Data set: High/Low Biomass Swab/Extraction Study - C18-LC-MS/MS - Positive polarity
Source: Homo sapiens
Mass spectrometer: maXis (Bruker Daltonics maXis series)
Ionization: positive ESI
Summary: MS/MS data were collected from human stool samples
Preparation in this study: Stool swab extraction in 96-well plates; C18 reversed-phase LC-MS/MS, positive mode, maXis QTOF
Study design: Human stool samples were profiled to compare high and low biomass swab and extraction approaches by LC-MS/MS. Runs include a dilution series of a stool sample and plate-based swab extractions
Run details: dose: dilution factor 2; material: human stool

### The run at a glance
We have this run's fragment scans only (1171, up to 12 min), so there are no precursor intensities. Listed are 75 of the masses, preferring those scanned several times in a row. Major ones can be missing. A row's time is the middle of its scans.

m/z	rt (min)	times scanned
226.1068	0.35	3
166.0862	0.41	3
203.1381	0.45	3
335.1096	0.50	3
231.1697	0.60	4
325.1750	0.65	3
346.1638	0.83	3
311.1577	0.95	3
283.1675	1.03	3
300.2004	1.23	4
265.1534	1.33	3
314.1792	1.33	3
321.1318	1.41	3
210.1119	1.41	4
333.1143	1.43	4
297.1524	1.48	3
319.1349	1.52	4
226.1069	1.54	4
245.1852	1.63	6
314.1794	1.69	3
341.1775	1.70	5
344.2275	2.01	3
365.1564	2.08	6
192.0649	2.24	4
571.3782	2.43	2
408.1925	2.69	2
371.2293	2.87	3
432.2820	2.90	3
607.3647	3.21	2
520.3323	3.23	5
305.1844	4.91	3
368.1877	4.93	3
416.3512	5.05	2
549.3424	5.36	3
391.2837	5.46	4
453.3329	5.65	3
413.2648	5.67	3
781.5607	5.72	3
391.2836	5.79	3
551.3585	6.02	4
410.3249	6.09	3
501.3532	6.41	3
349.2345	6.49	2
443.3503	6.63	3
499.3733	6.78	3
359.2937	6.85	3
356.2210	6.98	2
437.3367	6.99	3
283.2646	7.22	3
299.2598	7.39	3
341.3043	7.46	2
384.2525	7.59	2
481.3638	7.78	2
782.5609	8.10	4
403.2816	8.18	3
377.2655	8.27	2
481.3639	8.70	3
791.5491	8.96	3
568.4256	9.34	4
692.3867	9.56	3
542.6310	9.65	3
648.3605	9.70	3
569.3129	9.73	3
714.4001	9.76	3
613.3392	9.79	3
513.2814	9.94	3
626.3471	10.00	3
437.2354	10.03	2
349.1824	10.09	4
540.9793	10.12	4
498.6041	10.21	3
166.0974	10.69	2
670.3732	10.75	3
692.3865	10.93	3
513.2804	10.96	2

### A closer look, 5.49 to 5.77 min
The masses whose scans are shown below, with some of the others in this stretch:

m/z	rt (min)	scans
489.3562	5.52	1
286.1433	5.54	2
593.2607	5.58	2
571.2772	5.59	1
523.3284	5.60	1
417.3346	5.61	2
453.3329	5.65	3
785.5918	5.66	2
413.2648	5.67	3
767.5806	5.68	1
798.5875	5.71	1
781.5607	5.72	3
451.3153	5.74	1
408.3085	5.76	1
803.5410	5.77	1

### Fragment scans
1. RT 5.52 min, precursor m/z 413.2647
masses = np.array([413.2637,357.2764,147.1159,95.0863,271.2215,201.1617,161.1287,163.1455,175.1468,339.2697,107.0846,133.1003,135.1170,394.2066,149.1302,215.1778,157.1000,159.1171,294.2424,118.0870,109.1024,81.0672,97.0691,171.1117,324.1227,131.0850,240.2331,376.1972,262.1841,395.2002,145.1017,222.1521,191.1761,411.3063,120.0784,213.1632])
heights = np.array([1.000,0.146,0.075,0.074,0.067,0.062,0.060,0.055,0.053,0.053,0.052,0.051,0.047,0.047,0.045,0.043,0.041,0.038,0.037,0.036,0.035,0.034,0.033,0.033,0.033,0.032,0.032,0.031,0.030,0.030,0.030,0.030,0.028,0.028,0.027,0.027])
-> Likely formula C24H38O4 ([M+Na]+, ion C24H38NaO4+). (p = 0.82). Class: Steroids and steroid derivatives.
Peak formulas, by exact mass: 413.2637: precursor | 215.1778: C16H23+ (loss of C8H15NaO4) | 213.1632: C16H21+ | 175.1468: C13H19+ | 159.1171: C12H15+ | 157.1000: C12H13+ | 147.1159: C11H15+ | 135.1170: C10H15+ | 133.1003: C10H13+ | 131.0850: C10H11+ | 107.0846: C8H11+
Possible structures for C24H38O4 [M+Na]+ (probability): Apocholic acid, CC(CCC(=O)O)C1CCC2=C3CCC4CC(O)CCC4(C)C3CC(O)C21C, p=0.25 | none of these, p=0.75

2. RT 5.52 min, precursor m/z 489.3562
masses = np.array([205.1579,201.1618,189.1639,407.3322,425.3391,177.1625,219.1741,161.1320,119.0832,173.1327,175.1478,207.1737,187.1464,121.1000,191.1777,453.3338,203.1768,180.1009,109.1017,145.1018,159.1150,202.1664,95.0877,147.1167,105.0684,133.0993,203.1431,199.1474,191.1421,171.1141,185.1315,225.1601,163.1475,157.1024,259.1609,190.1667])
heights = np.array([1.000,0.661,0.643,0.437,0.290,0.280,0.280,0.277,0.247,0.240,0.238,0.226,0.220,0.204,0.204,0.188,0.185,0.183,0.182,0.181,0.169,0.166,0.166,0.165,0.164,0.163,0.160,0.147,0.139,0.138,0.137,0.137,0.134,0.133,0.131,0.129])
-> Likely euscaphic acid, CC1CCC2(C(=O)O)CCC3(C)C(=CCC4C5(C)CC(O)C(O)C(C)(C)C5CCC43C)C2C1(C)O or a close isomer (C30H48O5, [M+H]+). (p = 0.89). Class: Prenol lipids.
Peak formulas, by exact mass: 453.3338: C30H45O3+ (loss of 2 H2O) | 425.3391: C29H45O2+ (loss of CH2O2 + H2O) | 219.1741: C15H23O+ | 207.1737: C14H23O+ | 205.1579: C14H21O+ | 203.1431: C14H19O+ | 199.1474: C15H19+ | 191.1421: C13H19O+ | 189.1639: C14H21+ | 185.1315: C14H17+ | 177.1625: C13H21+ | 175.1478: C13H19+ | 173.1327: C13H17+ | 163.1475: C12H19+ | 161.1320: C12H17+ | 147.1167: C11H15+ | 121.1000: C9H13+ | 109.1017: C8H13+
Possible structures for C30H48O5 [M+H]+ (probability): euscaphic acid, CC1CCC2(C(=O)O)CCC3(C)C(=CCC4C5(C)CC(O)C(O)C(C)(C)C5CCC43C)C2C1(C)O, p=0.47 | arjunic acid, CC1(C)CCC2(C(=O)O)CCC3(C)C(=CCC4C5(C)CC(O)C(O)C(C)(C)C5CCC43C)C2C1O, p=0.07 | CC(C(=O)O)C1(O)CCC2C3=CCC4C5(C)CC(O)C(O)C(C)(C)C5CCC4(C)C3(C)CCC21C, p=0.04 | CC1(C)CCC2(C(=O)O)CCC3(C)C(=CCC4C5(C)CC(O)C(O)C(C)(C)C5CCC43C)C2(O)C1, p=0.04 | none of these, p=0.38

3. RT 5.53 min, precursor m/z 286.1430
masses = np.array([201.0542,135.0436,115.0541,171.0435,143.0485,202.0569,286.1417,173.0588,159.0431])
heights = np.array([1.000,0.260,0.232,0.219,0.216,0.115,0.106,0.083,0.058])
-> Neutral formula C17H19NO3 ([M+H]+); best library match Piperine, SMILES C(C=CC(=O)N1CCCCC1)=Cc1ccc2c(c1)OCO2. Belongs to Alkaloids and derivatives.
Peak formulas, by exact mass: 286.1417: precursor | 201.0542: C12H9O3+ (loss of C5H11N) | 173.0588: C11H9O2+ (loss of C6H11NO) | 171.0435: C11H7O2+ (loss of C6H13NO) | 159.0431: C10H7O2+ (loss of C7H13NO) | 143.0485: C10H7O+ (loss of C7H13NO2) | 135.0436: C8H7O2+ (loss of C9H13NO) | 115.0541: C9H7+ (loss of C8H13NO3)

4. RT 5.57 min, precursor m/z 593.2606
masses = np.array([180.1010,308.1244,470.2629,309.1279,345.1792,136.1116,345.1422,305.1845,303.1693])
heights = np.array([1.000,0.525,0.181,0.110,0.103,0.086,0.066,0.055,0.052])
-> Elutes with scan 3, and the two masses fit one molecule, C17H19NO3, as [M+H]+ there and [2M+Na]+ here. Likely Piperine, O=C(C=CC=Cc1ccc2c(c1)OCO2)N1CCCCC1 (C17H19NO3, [2M+Na]+). (p = 0.87). Class: Benzodioxoles. This ion alone may not settle the call.
Peak formulas, by exact mass: 345.1792: C19H25N2O4+ | 308.1244: C17H19NNaO3+ | 305.1845: C17H25N2O3+ | 303.1693: C17H23N2O3+ | 180.1010: C10H14NO2+ | 136.1116: C9H14N+

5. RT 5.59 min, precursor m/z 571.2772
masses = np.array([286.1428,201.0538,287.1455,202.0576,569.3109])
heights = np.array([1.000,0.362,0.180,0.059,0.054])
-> Comes out with scan 3, and together they fit one molecule, C17H19NO3, as [M+H]+ there and [2M+H]+ here. The ion is then C34H39N2O6+.
Peak formulas, by exact mass: 286.1428: C17H20NO3+ | 201.0538: C12H9O3+

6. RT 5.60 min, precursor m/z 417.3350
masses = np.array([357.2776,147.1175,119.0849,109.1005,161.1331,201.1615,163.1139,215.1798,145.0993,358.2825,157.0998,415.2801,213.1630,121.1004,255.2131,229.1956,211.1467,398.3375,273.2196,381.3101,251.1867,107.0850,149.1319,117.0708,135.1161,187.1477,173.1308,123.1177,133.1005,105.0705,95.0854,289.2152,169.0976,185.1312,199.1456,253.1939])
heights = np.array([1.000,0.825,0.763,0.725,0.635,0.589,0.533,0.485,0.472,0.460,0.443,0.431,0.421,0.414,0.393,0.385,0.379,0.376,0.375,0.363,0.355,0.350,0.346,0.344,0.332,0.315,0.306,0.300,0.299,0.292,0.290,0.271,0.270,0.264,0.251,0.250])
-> Ion formula C27H45O3+; adduct and structure open.

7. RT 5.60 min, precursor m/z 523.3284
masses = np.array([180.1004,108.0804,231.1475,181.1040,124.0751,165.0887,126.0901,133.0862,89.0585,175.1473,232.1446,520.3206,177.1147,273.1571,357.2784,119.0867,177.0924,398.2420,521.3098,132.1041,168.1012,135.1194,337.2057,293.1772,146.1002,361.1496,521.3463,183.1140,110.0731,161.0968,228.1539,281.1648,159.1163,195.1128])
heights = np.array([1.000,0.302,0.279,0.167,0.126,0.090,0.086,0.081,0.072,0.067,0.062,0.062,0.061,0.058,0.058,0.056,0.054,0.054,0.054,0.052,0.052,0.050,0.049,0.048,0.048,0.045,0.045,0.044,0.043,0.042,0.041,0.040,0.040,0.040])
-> By mass alone: 124.0751 C7H10NO+, 108.0804 C7H10N+.

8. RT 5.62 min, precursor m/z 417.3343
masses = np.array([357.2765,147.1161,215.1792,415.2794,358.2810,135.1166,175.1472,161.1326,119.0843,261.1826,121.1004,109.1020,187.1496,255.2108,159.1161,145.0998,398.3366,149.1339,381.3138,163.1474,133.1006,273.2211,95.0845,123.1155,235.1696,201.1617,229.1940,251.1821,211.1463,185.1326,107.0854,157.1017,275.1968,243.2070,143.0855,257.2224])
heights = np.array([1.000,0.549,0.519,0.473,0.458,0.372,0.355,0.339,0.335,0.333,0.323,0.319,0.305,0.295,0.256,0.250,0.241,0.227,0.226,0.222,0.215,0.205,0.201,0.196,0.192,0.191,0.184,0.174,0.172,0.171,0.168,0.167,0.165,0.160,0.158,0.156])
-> Best ion formula, uncertain: C27H45O3+. (p = 0.59).
Peak formulas, by exact mass: 381.3138: C27H41O+ (loss of 2 H2O) | 357.2765: C24H37O2+ (loss of C3H8O) | 273.2211: C19H29O+ (loss of C8H16O2) | 255.2108: C19H27+ (loss of C8H18O3) | 229.1940: C17H25+ (loss of C10H20O3) | 215.1792: C16H23+ | 211.1463: C16H19+ | 185.1326: C14H17+ | 175.1472: C13H19+ | 163.1474: C12H19+ | 161.1326: C12H17+ | 159.1161: C12H15+ | 147.1161: C11H15+ | 145.0998: C11H13+ | 143.0855: C11H11+ | 135.1166: C10H15+ | 133.1006: C10H13+ | 123.1155: C9H15+ | 121.1004: C9H13+ | 119.0843: C9H11+ | 107.0854: C8H11+ | 95.0845: C7H11+

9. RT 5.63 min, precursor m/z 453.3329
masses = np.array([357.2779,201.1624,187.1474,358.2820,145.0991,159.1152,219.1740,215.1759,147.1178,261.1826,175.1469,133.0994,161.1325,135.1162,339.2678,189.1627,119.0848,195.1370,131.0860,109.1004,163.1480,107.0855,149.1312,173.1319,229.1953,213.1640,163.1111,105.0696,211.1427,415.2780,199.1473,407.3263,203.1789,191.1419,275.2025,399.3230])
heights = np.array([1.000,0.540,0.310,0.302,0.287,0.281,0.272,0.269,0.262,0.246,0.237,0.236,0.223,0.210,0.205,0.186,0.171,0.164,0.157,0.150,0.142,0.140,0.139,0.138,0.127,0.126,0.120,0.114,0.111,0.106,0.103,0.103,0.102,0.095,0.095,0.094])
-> Best ion formula, uncertain: C30H45O3+. The call may need more than this one scan. (p = 0.53).
Peak formulas, by exact mass: 399.3230: C27H43O2+ (loss of C3H2O) | 357.2779: C24H37O2+ (loss of C6H8O) | 339.2678: C24H35O+ (loss of C6H10O2) | 229.1953: C17H25+ | 219.1740: C15H23O+ | 213.1640: C16H21+ | 203.1789: C15H23+ | 201.1624: C15H21+ | 199.1473: C15H19+ | 195.1370: C12H19O2+ | 191.1419: C13H19O+ | 189.1627: C14H21+ | 187.1474: C14H19+ | 175.1469: C13H19+ | 173.1319: C13H17+ | 163.1480: C12H19+ | 163.1111: C11H15O+ | 161.1325: C12H17+ | 149.1312: C11H17+ | 135.1162: C10H15+ | 131.0860: C10H11+ | 119.0848: C9H11+ | 109.1004: C8H13+ | 107.0855: C8H11+ | 105.0696: C8H9+

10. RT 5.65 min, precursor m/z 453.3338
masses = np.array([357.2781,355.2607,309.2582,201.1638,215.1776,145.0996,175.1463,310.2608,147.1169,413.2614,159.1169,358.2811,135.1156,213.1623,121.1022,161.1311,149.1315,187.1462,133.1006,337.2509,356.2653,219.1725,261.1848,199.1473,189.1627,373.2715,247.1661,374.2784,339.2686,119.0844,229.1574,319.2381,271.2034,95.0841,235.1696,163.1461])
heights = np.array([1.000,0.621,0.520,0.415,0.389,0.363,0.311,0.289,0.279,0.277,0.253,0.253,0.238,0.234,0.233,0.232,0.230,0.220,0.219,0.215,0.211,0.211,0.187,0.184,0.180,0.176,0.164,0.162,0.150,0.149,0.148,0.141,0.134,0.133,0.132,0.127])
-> By mass alone: 161.1311 C12H17+, 159.1169 C12H15+, 149.1315 C11H17+, 147.1169 C11H15+, 135.1156 C10H15+, 133.1006 C10H13+, 119.0844 C9H11+.

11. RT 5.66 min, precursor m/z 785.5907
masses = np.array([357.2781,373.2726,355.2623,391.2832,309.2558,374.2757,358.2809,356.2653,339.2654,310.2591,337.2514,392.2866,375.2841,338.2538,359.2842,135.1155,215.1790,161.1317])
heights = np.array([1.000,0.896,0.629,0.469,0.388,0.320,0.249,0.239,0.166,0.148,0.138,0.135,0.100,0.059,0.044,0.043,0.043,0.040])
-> Best ion formula, uncertain: C48H81O8+. (p = 0.58).
Peak formulas, by exact mass: 391.2832: C24H39O4+ | 373.2726: C24H37O3+ | 357.2781: C24H37O2+ | 355.2623: C24H35O2+ | 339.2654: C24H35O+ | 337.2514: C24H33O+ | 309.2558: C23H33+ | 215.1790: C16H23+ | 161.1317: C12H17+ | 135.1155: C10H15+

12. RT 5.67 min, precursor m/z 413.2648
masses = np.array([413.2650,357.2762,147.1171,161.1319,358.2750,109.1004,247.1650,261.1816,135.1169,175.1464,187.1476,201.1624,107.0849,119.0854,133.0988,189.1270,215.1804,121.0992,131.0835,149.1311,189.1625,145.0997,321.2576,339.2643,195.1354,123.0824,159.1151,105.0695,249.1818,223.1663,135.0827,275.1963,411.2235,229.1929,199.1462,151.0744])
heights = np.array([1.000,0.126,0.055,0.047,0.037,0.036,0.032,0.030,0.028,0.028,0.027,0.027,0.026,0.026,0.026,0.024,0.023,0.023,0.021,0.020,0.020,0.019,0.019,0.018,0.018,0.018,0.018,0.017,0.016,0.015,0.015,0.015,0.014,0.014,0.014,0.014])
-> Likely formula C24H38O4 ([M+Na]+, ion C24H38NaO4+). (p = 0.71). Class: Steroids and steroid derivatives.
Peak formulas, by exact mass: 413.2650: precursor | 339.2643: C22H36NaO+ (loss of C2H2O3) | 321.2576: C24H33+ | 275.1963: C16H28NaO2+ (loss of C8H10O2) | 261.1816: C15H26NaO2+ (loss of C9H12O2) | 249.1818: C14H26NaO2+ (loss of C10H12O2) | 247.1650: C14H24NaO2+ (loss of C10H14O2) | 223.1663: C12H24NaO2+ (loss of C12H14O2) | 201.1624: C15H21+ | 195.1354: C10H20NaO2+ | 189.1625: C14H21+ | 189.1270: C13H17O+ | 187.1476: C14H19+ | 161.1319: C12H17+ | 151.0744: C9H11O2+ | 149.1311: C11H17+ | 147.1171: C11H15+ | 145.0997: C11H13+ | 135.1169: C10H15+ | 119.0854: C9H11+ | 109.1004: C8H13+ | 107.0849: C8H11+ | 105.0695: C8H9+
Possible structures for C24H38O4 [M+Na]+ (probability): Apocholic acid, CC(CCC(=O)O)C1CCC2=C3CCC4CC(O)CCC4(C)C3CC(O)C21C, p=0.25 | 3beta,6beta-Dihydroxychol-4-en-24-oic Acid, CC(CCC(=O)O)C1CCC2C3CC(O)C4=CC(O)CCC4(C)C3CCC12C, p=0.03 | none of these, p=0.72

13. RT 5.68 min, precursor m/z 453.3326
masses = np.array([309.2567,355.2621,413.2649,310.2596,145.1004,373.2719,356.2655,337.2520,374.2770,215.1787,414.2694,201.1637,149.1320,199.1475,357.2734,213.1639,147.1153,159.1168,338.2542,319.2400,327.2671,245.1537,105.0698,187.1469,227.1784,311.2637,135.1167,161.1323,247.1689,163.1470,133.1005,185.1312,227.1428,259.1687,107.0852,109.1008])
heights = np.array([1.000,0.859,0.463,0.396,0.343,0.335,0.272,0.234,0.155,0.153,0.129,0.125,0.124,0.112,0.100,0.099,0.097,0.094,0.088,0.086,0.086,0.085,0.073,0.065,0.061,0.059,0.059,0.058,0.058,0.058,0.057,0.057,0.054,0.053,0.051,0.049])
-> By mass alone: 163.1470 C12H19+, 161.1323 C12H17+, 159.1168 C12H15+, 149.1320 C11H17+, 145.1004 C11H13+, 135.1167 C10H15+, 133.1005 C10H13+, 107.0852 C8H11+, 105.0698 C8H9+.

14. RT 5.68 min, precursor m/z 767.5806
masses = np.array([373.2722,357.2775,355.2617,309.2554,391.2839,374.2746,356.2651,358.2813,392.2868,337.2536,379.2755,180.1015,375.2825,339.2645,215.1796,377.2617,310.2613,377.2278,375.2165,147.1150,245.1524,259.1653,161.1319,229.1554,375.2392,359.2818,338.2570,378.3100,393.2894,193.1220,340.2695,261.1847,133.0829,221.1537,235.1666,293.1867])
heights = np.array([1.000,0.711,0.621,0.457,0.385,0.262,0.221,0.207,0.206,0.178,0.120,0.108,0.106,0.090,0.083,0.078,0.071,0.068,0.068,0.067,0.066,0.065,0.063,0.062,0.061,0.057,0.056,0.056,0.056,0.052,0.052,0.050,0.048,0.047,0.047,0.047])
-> [M+H]+ of C48H78O7; a weak lead is CC(CCC(=O)OC1CCC2(C)C(C1)CC(O)C1C2CCC2(C)C(C(C)CCC(=O)O)CCC12)C1CCC2C3C(O)CC4CC(O)CCC4(C)C3CCC12C or something close to it. (p = 0.52). Class: Steroids and steroid derivatives.
Peak formulas, by exact mass: 391.2839: C24H39O4+ | 375.2165: C22H31O5+ | 373.2722: C24H37O3+ | 357.2775: C24H37O2+ | 355.2617: C24H35O2+ | 309.2554: C23H33+ | 261.1847: C17H25O2+ | 245.1524: C16H21O2+ | 221.1537: C14H21O2+ | 215.1796: C16H23+ | 193.1220: C12H17O2+ | 161.1319: C12H17+
Possible structures for C48H78O7 [M+H]+ (probability): CC(CCC(=O)OC1CCC2(C)C(CCC3C2CC(O)C2(C)C(C(C)CCC(=O)O)CCC32)C1)C1CCC2C3CCC4CC(O)CCC4(C)C3CC(O)C12C, p=0.10 | CC(CCC(=O)OC1CCC2(C)C(C1)CC(O)C1C2CCC2(C)C(C(C)CCC(=O)O)CCC12)C1CCC2C3C(O)CC4CC(O)CCC4(C)C3CCC12C, p=0.10 | CC(CCC(=O)O)C1CCC2C3C(O)CC4CC(OC(=O)CCC(C)C5CCC6C7CCC8CC(O)CCC8(C)C7CC(O)C56C)CCC4(C)C3CCC12C, p=0.04 | CC(CCC(=O)OC1CCC2(C)C(CCC3C2CC(O)C2(C)C(C(C)CCC(=O)O)CCC32)C1)C1CCC2C3C(O)CC4CC(O)CCC4(C)C3CCC12C, p=0.03 | none of these, p=0.73

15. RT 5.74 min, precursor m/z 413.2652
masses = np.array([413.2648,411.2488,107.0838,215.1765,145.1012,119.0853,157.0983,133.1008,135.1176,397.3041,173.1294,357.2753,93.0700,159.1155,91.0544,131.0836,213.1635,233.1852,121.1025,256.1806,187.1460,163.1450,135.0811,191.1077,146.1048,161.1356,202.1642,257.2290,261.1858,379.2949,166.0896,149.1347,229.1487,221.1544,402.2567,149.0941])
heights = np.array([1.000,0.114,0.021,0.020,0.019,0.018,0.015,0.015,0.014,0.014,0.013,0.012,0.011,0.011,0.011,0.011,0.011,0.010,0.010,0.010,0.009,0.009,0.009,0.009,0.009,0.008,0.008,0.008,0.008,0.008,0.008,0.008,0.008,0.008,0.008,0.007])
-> Likely formula C24H38O4 ([M+Na]+, ion C24H38NaO4+).

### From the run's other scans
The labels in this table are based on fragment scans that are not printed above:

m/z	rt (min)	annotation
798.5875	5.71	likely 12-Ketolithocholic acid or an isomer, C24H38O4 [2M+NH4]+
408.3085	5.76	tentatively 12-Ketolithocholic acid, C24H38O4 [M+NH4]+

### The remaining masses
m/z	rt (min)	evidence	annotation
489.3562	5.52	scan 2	likely euscaphic acid or an isomer, C30H48O5 [M+H]+
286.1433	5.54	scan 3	putatively Piperine, C17H19NO3 [M+H]+
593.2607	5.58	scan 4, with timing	probably [2M+Na]+ of the molecule that gives 286.1433 (putatively Piperine)
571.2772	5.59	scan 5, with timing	probably [2M+H]+ of the molecule that gives 286.1433 (putatively Piperine)
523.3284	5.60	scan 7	no label
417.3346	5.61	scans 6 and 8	probably C27H45O3+
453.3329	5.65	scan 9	tentatively C30H45O3+
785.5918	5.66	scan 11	tentatively C48H81O8+
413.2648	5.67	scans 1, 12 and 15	probably C24H38O4 [M+Na]+
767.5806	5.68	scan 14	tentatively CC(CCC(=O)OC1CCC2(C)C(C1)CC(O)C1C2CCC2(C)C(C(C)CCC(=O)O)CCC12)C1CCC2C3C(O)CC4CC(O)CCC4(C)C3CCC12C or an isomer, C48H78O7 [M+H]+
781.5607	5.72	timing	probably [2M+H]+ of the molecule that gives 798.5875 (likely 12-Ketolithocholic acid or an isomer)
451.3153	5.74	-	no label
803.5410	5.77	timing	probably [2M+Na]+ of the molecule that gives 798.5875 (likely 12-Ketolithocholic acid or an isomer)

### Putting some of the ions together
- At 5.54 min, 3 masses probably come from one molecule, putatively Piperine (C17H19NO3): 286.1433 [M+H]+, 571.2772 [2M+H]+ and 593.2607 [2M+Na]+.
- At 5.71 min, 3 masses probably come from one molecule, likely 12-Ketolithocholic acid or an isomer (C24H38O4): 798.5875 [2M+NH4]+, 781.5607 [2M+H]+ and 803.5410 [2M+Na]+.